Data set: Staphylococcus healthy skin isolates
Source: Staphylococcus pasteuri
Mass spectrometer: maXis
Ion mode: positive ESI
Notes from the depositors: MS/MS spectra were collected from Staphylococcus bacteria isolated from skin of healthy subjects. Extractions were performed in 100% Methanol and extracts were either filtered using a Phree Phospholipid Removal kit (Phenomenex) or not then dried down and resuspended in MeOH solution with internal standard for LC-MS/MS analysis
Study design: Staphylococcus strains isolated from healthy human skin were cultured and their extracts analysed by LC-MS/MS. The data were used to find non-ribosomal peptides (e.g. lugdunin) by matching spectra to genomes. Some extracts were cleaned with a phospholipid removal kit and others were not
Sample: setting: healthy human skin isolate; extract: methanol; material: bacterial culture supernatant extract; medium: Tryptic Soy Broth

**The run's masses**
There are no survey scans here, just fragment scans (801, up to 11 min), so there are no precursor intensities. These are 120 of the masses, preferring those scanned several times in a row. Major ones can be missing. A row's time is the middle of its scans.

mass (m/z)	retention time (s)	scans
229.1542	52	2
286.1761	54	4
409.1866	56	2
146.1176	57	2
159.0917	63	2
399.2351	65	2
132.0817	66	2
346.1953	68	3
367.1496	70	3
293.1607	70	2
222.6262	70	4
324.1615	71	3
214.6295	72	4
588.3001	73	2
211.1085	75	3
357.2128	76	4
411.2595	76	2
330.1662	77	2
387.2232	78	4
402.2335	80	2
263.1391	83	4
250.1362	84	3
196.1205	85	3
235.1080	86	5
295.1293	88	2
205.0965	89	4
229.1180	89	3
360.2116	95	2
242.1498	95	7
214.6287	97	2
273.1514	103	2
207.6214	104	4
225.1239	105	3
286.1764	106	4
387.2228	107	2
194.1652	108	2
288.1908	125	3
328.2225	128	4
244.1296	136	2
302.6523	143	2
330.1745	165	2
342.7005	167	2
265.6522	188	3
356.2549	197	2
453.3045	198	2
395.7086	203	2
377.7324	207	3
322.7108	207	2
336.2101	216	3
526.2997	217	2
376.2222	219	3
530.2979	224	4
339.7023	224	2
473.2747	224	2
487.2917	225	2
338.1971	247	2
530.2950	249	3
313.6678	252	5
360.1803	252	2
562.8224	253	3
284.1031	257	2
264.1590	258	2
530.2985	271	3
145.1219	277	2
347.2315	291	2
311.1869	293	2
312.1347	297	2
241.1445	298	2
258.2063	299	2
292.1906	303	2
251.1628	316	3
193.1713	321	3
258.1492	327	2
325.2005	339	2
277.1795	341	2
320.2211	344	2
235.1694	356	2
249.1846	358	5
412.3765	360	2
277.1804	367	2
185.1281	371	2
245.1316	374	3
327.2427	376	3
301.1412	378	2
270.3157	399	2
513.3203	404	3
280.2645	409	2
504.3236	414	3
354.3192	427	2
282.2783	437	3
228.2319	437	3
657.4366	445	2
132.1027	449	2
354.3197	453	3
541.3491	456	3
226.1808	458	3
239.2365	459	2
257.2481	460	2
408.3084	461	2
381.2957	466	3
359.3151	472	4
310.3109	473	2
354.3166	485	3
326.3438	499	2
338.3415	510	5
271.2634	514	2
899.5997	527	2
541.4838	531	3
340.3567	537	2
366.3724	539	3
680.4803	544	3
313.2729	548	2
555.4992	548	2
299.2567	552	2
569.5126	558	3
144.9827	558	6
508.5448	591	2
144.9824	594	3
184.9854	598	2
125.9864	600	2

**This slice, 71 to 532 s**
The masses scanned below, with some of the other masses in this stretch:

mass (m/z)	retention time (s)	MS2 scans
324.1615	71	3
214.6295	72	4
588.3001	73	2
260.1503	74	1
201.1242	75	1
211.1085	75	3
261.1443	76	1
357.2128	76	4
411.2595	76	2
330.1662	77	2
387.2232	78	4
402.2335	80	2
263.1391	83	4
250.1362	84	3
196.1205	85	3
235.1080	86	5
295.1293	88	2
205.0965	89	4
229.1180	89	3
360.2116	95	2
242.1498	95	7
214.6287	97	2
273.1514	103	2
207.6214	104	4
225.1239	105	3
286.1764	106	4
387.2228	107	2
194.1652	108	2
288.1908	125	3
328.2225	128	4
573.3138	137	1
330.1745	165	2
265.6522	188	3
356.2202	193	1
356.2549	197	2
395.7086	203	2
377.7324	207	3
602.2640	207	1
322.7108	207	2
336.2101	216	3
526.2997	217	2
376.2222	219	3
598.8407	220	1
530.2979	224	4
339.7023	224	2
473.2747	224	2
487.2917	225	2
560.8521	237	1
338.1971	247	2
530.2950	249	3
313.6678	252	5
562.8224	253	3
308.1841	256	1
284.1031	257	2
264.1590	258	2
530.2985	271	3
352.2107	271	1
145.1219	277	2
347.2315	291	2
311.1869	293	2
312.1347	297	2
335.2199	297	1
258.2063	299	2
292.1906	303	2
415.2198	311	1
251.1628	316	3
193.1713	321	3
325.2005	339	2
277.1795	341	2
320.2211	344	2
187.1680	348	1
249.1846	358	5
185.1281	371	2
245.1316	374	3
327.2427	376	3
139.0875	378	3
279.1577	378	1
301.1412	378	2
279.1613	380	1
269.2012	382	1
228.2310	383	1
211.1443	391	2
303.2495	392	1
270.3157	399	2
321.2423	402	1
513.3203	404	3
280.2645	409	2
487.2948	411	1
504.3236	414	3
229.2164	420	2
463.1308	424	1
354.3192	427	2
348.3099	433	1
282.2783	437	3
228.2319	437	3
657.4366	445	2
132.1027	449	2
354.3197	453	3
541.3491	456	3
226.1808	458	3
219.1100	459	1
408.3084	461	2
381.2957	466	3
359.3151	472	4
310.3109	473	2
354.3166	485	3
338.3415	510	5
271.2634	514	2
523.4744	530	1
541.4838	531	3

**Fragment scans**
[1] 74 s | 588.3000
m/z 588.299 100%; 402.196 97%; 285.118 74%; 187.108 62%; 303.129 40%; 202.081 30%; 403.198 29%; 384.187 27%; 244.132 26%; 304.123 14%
Ion formula probably C24H42N7O10+. Confidence 0.78.
Fragment ions: 187.108 C8H15N2O3+

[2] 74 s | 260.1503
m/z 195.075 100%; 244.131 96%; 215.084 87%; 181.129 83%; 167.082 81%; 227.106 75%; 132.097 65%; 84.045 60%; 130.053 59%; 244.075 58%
Ion formula probably C12H22NO5+. This scan alone may not settle the call. Some main peaks are unassigned, so the spectrum may be mixed.

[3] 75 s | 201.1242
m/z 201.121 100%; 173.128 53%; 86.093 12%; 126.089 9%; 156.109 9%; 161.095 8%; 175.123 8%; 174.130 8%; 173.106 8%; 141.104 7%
Composition C9H17N2O3+; not identified further. This scan alone may not settle the call.

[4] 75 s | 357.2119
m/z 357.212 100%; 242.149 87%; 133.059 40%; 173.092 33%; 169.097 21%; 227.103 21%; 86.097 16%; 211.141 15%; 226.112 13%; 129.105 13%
Fragments with one fitting formula: 86.097 C5H12N+. Often a marker: 86.097 (leucine or isoleucine immonium); isomers are possible. No confident formula. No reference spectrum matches.

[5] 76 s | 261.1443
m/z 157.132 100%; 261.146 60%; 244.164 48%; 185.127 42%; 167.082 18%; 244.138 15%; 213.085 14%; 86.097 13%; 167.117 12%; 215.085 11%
C11H21N2O5+; most likely C11H20N2O5 as [M+H]+. No structure assigned. Confidence 0.92. Likely class: Carboxylic acids and derivatives. This scan alone may not settle the call.
Fragment ions: 86.097 C5H12N+; 157.132 C8H17N2O+; 167.082 C8H11N2O2+; 167.117 C9H15N2O+; 185.127 C9H17N2O2+; 213.085 C9H13N2O4+; 261.146 C11H21N2O5+ (precursor)

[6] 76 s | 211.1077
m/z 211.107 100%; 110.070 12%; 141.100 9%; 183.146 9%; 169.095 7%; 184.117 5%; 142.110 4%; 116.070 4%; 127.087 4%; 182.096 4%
Ion formula probably C10H15N2O3+. This scan alone may not settle the call.

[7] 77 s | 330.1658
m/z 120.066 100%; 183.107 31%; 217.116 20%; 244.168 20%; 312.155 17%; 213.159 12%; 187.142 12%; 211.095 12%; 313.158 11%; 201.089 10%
Ion formula probably C19H24NO4+. This scan alone may not settle the call. Confidence 0.72.
Fragment ions: 120.066 C4H10NO3+; 201.089 C13H13O2+; 211.095 C11H15O4+; 244.168 C16H22NO+

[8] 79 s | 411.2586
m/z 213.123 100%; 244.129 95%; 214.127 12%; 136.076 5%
[M+H]+ of C20H34N4O5; probably CC(C)C(N)C(=O)NC(C(=O)N1CCCC1C(=O)N1CCCC1C(=O)O)C(C)C or a near isomer. Confidence 0.72. Likely class: Polypeptides.
Fragment ions: 136.076 C8H10NO+; 213.123 C10H17N2O3+; 244.129 C10H18N3O4+

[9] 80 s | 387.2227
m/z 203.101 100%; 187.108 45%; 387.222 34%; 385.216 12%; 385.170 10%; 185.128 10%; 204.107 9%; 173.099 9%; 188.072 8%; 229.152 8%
C17H31N4O6+; most likely C17H30N4O6 as [M+H]+. No structure assigned. Confidence 0.91. Likely class: Polypeptides. This scan alone may not settle the call.
Structure candidates for C17H30N4O6 [M+H]+, most likely first: CC(C)CC(N)C(=O)NC(C)C(=O)N1CCCC1C(=O)NC(CO)C(=O)O (in silico): 6%; CCC(C)C(N)C(=O)NC(C)C(=O)N1CCCC1C(=O)NC(CO)C(=O)O (in silico): 5%; other: 89%
Fragment ions: 185.128 C9H17N2O2+; 187.108 C8H15N2O3+; 188.072 C11H10NO2+; 203.101 C8H15N2O4+; 229.152 C11H21N2O3+; 387.222 C17H31N4O6+ (precursor)

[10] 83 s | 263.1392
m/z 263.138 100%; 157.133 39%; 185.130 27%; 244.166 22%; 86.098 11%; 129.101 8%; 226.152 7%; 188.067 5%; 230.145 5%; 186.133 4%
Fragments with one fitting formula: 86.098 C5H12N+. Often a marker: 86.098 (leucine or isoleucine immonium); isomers are possible. No confident formula. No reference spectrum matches.

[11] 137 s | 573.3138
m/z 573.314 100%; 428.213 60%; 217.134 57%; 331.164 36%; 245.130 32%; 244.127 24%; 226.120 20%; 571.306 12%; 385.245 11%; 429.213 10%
Tentative formulas, best first: C31H45N2O8+ 0.14. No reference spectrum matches.

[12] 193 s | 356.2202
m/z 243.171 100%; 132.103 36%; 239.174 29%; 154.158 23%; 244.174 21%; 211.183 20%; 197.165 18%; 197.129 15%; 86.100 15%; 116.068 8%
Ion formula probably C17H30N3O5+. Confidence 0.57.
Fragment ions: 132.103 C6H14NO2+; 154.158 C10H20N+; 197.129 C10H17N2O2+; 197.165 C11H21N2O+; 239.174 C13H23N2O2+; 243.171 C12H23N2O3+

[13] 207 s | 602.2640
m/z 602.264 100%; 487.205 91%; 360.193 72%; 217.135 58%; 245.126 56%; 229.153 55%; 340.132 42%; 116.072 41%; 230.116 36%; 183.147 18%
C29H40N5O7S+; most likely C29H39N5O7S as [M+H]+. No structure assigned. Confidence 0.91. Likely class: Polypeptides.
Structure candidates for C29H39N5O7S [M+H]+, most likely first: CSCCC(NC(=O)C1CCC(=O)N1)C(=O)N1CCCC1C(=O)NC(Cc1ccccc1)C(=O)N1CCCC1C(=O)O (in silico): 15%; other: 85%
Fragment ions: 116.072 C5H10NO2+; 229.153 C11H21N2O3+; 602.264 C29H40N5O7S+ (precursor)

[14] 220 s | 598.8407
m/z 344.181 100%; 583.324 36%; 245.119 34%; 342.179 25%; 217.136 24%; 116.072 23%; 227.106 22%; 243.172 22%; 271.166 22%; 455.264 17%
Fragments with one fitting formula: 116.072 C5H10NO2+. No confident formula. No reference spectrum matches.

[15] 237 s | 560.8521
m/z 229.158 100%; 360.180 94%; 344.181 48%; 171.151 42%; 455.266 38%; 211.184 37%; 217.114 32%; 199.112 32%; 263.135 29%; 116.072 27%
Fragments with one fitting formula: 171.151 C9H19N2O+, 116.072 C5H10NO2+. No confident formula. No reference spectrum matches.

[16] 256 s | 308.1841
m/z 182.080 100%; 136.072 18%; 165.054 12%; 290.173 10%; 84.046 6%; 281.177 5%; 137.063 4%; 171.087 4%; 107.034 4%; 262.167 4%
C17H26NO4+; most likely C17H25NO4 as [M+H]+. No structure assigned. Confidence 0.71.
Structure candidates for C17H25NO4 [M+H]+, most likely first: Tyr-C8:0, CCCCCCCC(=O)NC(Cc1ccc(O)cc1)C(=O)O: 18%; other: 82%
Fragment ions: 107.034 C3H7O4+; 165.054 C9H9O3+; 182.080 C9H12NO3+; 281.177 C16H25O4+; 290.173 C17H24NO3+

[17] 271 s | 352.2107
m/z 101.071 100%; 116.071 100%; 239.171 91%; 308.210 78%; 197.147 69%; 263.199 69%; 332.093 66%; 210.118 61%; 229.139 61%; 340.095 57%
Fragments with one fitting formula: 116.071 C5H10NO2+, 101.071 C4H9N2O+. No confident formula. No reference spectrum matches.

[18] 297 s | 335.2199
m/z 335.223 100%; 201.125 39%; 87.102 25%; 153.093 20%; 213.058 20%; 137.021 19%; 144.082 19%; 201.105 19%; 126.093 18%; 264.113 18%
Fragments with one fitting formula: 126.093 C7H12NO+. No confident formula. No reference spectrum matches.

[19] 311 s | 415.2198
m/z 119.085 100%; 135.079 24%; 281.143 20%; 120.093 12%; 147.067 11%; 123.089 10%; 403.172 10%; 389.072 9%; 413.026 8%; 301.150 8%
No confident formula. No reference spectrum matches.

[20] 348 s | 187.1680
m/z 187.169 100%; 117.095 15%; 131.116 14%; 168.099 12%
Ion formula probably C11H23O2+.

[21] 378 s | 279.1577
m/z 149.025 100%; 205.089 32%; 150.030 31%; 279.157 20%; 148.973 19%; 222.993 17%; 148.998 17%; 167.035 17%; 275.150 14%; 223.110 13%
Composition C16H23O4+; not identified further. This scan alone may not settle the call. Some main peaks are unassigned, so the spectrum may be mixed.

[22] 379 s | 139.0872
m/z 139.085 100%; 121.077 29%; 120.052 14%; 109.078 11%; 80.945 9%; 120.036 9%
Composition C7H11N2O+; not identified further. This scan alone may not settle the call.

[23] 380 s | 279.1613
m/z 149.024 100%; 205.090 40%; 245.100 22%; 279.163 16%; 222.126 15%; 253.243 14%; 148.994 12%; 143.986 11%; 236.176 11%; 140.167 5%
Tentatively Dibutyl phthalate, CCCCOC(=O)c1ccccc1C(=O)OCCCC or a related isomer (C16H22O4, [M+H]+). Confidence 0.51. Likely class: Benzene and substituted derivatives. This scan alone may not settle the call.
Structure candidates for C16H22O4 [M+H]+, most likely first: Dibutyl phthalate, CCCCOC(=O)c1ccccc1C(=O)OCCCC: 47%; Diisobutyl phthalate, CC(C)COC(=O)c1ccccc1C(=O)OCC(C)C: 3%; Octyl hydrogen phthalate, CCCCCCCCOC(=O)c1ccccc1C(=O)O: 3%; other: 47%
Fragment ions: 149.024 C8H5O3+

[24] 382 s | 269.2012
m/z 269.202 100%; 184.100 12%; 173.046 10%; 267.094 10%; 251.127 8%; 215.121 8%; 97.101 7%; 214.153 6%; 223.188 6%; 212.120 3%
[M+H]+ of C18H24N2; best candidate, uncertain: 6PPD, CC(C)CC(C)Nc1ccc(Nc2ccccc2)cc1.

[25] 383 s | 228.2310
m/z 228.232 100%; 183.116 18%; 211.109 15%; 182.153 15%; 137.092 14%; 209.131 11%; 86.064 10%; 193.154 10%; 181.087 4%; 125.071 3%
Ion formula probably C14H30NO+. This scan alone may not settle the call.

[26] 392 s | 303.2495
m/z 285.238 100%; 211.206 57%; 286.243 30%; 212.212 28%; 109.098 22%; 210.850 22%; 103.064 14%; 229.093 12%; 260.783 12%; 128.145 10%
Composition C17H35O4+; not identified further. This scan alone may not settle the call.

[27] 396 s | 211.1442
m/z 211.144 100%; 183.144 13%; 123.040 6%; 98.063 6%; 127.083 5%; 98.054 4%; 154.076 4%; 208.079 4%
Ion formula probably C11H19N2O2+.

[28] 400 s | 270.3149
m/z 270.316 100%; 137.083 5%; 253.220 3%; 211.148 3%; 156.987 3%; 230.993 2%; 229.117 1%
Ion formula probably C18H40N+. This scan alone may not settle the call.

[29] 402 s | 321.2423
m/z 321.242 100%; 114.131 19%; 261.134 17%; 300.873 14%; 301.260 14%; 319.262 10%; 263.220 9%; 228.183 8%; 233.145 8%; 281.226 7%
Ion formula probably C20H33O3+. This scan alone may not settle the call.

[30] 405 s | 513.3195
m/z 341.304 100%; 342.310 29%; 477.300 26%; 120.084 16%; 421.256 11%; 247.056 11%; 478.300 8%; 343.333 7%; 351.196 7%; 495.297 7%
Tentatively the lipid LPG 18:0 (C24H49O9P, [M+H]+). Confidence 0.52.
Fragment ions: 341.304 C21H41O3+; 351.196 C16H32O6P+; 477.300 C24H46O7P+

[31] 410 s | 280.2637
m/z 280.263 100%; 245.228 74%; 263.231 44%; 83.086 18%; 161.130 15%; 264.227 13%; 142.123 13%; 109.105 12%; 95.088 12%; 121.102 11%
Tentatively the lipid FA 18:2 amide (C18H33NO, [M+H]+).

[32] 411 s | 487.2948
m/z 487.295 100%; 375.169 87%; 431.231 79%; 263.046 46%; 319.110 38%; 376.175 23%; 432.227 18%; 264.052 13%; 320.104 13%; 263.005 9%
[M+H]+ of C29H43O4P; best candidate, uncertain: CC(C)(C)c1cc2c(c(C(C)(C)C)c1)OP(=O)(O)Oc1c(cc(C(C)(C)C)cc1C(C)(C)C)C2. Confidence 0.53. Likely class: Organic phosphoric acids and derivatives.
Structure candidates for C29H43O4P [M+H]+, most likely first: CC(C)(C)c1cc2c(c(C(C)(C)C)c1)OP(=O)(O)Oc1c(cc(C(C)(C)C)cc1C(C)(C)C)C2: 53%; COP1(=O)Oc2c(cc(C(C)(C)C)cc2C(C)(C)C)-c2cc(C(C)(C)C)cc(C(C)(C)C)c2O1: 3%; CC(C)(C)c1cc(C(C)(C)C)c2cc1Cc1cc(c(C(C)(C)C)cc1C(C)(C)C)OP(=O)(O)O2: 3%; other: 41%
Fragment ions: 319.110 C17H20O4P+; 375.169 C21H28O4P+; 431.231 C25H36O4P+; 487.295 C29H44O4P+ (precursor)

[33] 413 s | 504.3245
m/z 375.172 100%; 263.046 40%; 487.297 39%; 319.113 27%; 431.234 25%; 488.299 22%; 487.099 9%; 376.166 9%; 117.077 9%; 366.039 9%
Elutes with scan 32, and the two masses fit one molecule, C29H43O4P, as [M+H]+ there and [M+NH4]+ here. [M+NH4]+ of C29H43O4P; best candidate, uncertain: CC(C)(C)c1cc2c(c(C(C)(C)C)c1)OP(=O)(O)Oc1c(cc(C(C)(C)C)cc1C(C)(C)C)C2. Confidence 0.57.
Structure candidates for C29H43O4P [M+NH4]+, most likely first: CC(C)(C)c1cc2c(c(C(C)(C)C)c1)OP(=O)(O)Oc1c(cc(C(C)(C)C)cc1C(C)(C)C)C2: 57%; other: 43%
Fragment ions: 375.172 C21H28O4P+; 376.166 C20H27NO4P+; 431.234 C25H36O4P+; 487.297 C29H44O4P+

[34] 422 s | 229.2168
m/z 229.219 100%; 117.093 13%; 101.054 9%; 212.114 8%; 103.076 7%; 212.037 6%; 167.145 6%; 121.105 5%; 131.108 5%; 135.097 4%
No confident formula. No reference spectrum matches.

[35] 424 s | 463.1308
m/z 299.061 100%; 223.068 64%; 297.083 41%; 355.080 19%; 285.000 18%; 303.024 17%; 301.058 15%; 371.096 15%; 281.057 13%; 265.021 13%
Reads as siloxane background ion. Confidence 0.88.

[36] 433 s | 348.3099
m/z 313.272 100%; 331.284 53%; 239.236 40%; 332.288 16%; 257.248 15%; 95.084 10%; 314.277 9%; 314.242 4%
C19H38O4, [M+NH4]+: MG 16:0 or an isomer (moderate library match). The spectrum gives chain length, not branching or attachment site. Class: monoacylglycerol.
Fragment ions: 95.084 C7H11+; 239.236 C16H31O+; 257.248 C16H33O2+; 313.272 C19H37O3+; 331.284 C19H39O4+

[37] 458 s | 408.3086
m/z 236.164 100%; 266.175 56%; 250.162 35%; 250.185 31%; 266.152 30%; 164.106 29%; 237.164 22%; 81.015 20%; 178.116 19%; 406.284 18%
Ion formula probably C24H42NO4+. Confidence 0.69.
Fragment ions: 164.106 C10H14NO+; 236.164 C14H22NO2+; 266.175 C15H24NO3+

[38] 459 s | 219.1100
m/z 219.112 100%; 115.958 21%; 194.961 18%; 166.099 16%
Ion formula probably C10H16N2NaO2+. This ion alone may not settle the call.

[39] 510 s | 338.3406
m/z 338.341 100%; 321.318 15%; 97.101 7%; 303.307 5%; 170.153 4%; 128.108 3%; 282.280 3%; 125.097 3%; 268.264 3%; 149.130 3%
Composition C22H44NO+; not identified further. Confidence 0.91.
Fragment ions: 97.101 C7H13+; 125.097 C8H13O+; 128.108 C7H14NO+; 170.153 C10H20NO+; 268.264 C17H34NO+; 282.280 C18H36NO+; 303.307 C22H39+; 321.318 C22H41O+; 338.341 C22H44NO+ (precursor)

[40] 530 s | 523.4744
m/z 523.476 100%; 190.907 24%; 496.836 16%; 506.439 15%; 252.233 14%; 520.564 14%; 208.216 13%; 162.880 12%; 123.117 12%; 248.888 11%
Ion formula probably C33H63O4+. This ion alone may not settle the call.

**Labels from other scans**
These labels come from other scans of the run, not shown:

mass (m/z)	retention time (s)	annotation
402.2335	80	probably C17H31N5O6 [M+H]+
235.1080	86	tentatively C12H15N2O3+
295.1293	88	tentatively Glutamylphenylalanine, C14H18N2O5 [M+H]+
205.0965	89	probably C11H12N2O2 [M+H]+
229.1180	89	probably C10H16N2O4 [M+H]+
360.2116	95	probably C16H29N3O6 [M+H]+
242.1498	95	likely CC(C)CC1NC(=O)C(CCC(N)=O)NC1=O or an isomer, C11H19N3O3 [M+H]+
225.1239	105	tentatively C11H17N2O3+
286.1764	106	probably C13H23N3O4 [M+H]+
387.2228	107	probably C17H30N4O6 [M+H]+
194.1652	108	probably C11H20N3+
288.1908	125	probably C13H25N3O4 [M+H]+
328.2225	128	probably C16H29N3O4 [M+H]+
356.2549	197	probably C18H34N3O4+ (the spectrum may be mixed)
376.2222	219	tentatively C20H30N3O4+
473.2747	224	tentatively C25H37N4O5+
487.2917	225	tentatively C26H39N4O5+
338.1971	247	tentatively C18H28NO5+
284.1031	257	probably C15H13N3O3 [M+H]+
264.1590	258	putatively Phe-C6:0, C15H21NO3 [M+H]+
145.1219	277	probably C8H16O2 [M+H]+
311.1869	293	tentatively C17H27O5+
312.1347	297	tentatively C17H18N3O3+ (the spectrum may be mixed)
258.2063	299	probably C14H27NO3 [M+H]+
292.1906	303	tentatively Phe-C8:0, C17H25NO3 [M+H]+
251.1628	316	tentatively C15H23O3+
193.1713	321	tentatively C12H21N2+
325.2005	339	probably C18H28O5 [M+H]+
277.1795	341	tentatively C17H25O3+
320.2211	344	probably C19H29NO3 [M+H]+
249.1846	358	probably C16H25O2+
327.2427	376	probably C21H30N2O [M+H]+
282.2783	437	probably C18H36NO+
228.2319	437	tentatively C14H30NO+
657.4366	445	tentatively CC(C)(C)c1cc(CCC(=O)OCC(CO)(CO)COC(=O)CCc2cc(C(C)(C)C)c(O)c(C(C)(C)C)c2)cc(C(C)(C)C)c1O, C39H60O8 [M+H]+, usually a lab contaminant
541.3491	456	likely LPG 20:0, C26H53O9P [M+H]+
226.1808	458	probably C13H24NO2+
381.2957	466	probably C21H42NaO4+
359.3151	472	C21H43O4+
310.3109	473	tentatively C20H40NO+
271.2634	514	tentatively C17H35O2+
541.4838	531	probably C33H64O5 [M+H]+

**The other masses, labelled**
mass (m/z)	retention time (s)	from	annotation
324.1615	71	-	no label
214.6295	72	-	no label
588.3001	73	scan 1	tentatively C24H42N7O10+
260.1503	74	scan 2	tentatively C12H22NO5+ (the spectrum may be mixed)
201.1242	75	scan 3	probably C9H17N2O3+
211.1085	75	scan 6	tentatively C10H15N2O3+
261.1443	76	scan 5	probably C11H20N2O5 [M+H]+
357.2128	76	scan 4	no label
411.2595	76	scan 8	likely CC(C)C(N)C(=O)NC(C(=O)N1CCCC1C(=O)N1CCCC1C(=O)O)C(C)C or an isomer, C20H34N4O5 [M+H]+
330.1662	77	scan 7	tentatively C19H24NO4+
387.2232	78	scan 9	probably C17H30N4O6 [M+H]+
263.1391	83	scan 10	no label
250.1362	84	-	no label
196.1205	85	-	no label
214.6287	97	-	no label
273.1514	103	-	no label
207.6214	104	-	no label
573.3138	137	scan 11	no label
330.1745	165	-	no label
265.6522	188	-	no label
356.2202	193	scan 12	tentatively C17H30N3O5+
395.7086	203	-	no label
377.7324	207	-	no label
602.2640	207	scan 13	probably C29H39N5O7S [M+H]+
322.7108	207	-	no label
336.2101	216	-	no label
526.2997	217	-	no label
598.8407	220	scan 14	no label
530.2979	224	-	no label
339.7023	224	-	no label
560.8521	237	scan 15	no label
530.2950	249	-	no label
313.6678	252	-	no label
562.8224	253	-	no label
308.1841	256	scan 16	probably C17H25NO4 [M+H]+
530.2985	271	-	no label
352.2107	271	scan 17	no label
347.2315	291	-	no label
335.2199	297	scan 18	no label
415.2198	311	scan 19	no label
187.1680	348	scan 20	tentatively C11H23O2+
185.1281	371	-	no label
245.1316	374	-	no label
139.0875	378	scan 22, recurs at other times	probably C7H11N2O+ (perhaps background, or a peak's tail)
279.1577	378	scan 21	probably C16H23O4+ (the spectrum may be mixed)
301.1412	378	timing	probably [M+Na]+ of the molecule that gives 279.1613 (tentatively Dibutyl phthalate or an isomer), usually a lab contaminant
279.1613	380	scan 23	tentatively Dibutyl phthalate or an isomer, C16H22O4 [M+H]+, usually a lab contaminant
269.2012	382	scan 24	tentatively 6PPD, C18H24N2 [M+H]+, usually a lab contaminant
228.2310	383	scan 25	tentatively C14H30NO+
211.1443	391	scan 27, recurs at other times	tentatively C11H19N2O2+ (perhaps background, or a peak's tail)
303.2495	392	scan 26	probably C17H35O4+
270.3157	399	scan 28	tentatively C18H40N+
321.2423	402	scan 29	tentatively C20H33O3+
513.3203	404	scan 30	tentatively LPG 18:0, C24H49O9P [M+H]+
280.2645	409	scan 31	tentatively FA 18:2 amide, C18H33NO [M+H]+
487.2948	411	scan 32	tentatively CC(C)(C)c1cc2c(c(C(C)(C)C)c1)OP(=O)(O)Oc1c(cc(C(C)(C)C)cc1C(C)(C)C)C2, C29H43O4P [M+H]+, usually a lab contaminant
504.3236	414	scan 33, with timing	probably [M+NH4]+ of the molecule that gives 487.2948 (C29H43O4P), usually a lab contaminant
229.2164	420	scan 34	no label
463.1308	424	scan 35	probably a siloxane background ion
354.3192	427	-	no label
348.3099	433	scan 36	tentatively MG 16:0 or an isomer, C19H38O4 [M+NH4]+
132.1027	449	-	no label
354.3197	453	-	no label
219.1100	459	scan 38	tentatively C10H16N2NaO2+
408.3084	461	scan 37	tentatively C24H42NO4+
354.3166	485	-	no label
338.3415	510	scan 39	C22H44NO+
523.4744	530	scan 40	tentatively C33H63O4+

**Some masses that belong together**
- At 380 s, 2 masses probably come from one molecule, tentatively Dibutyl phthalate or an isomer (C16H22O4), usually a lab contaminant: 279.1613 [M+H]+ and 301.1412 [M+Na]+.
- At 411 s, 2 masses probably come from one molecule, tentatively CC(C)(C)c1cc2c(c(C(C)(C)C)c1)OP(=O)(O)Oc1c(cc(C(C)(C)C)cc1C(C)(C)C)C2 (C29H43O4P), usually a lab contaminant: 487.2948 [M+H]+ and 504.3236 [M+NH4]+.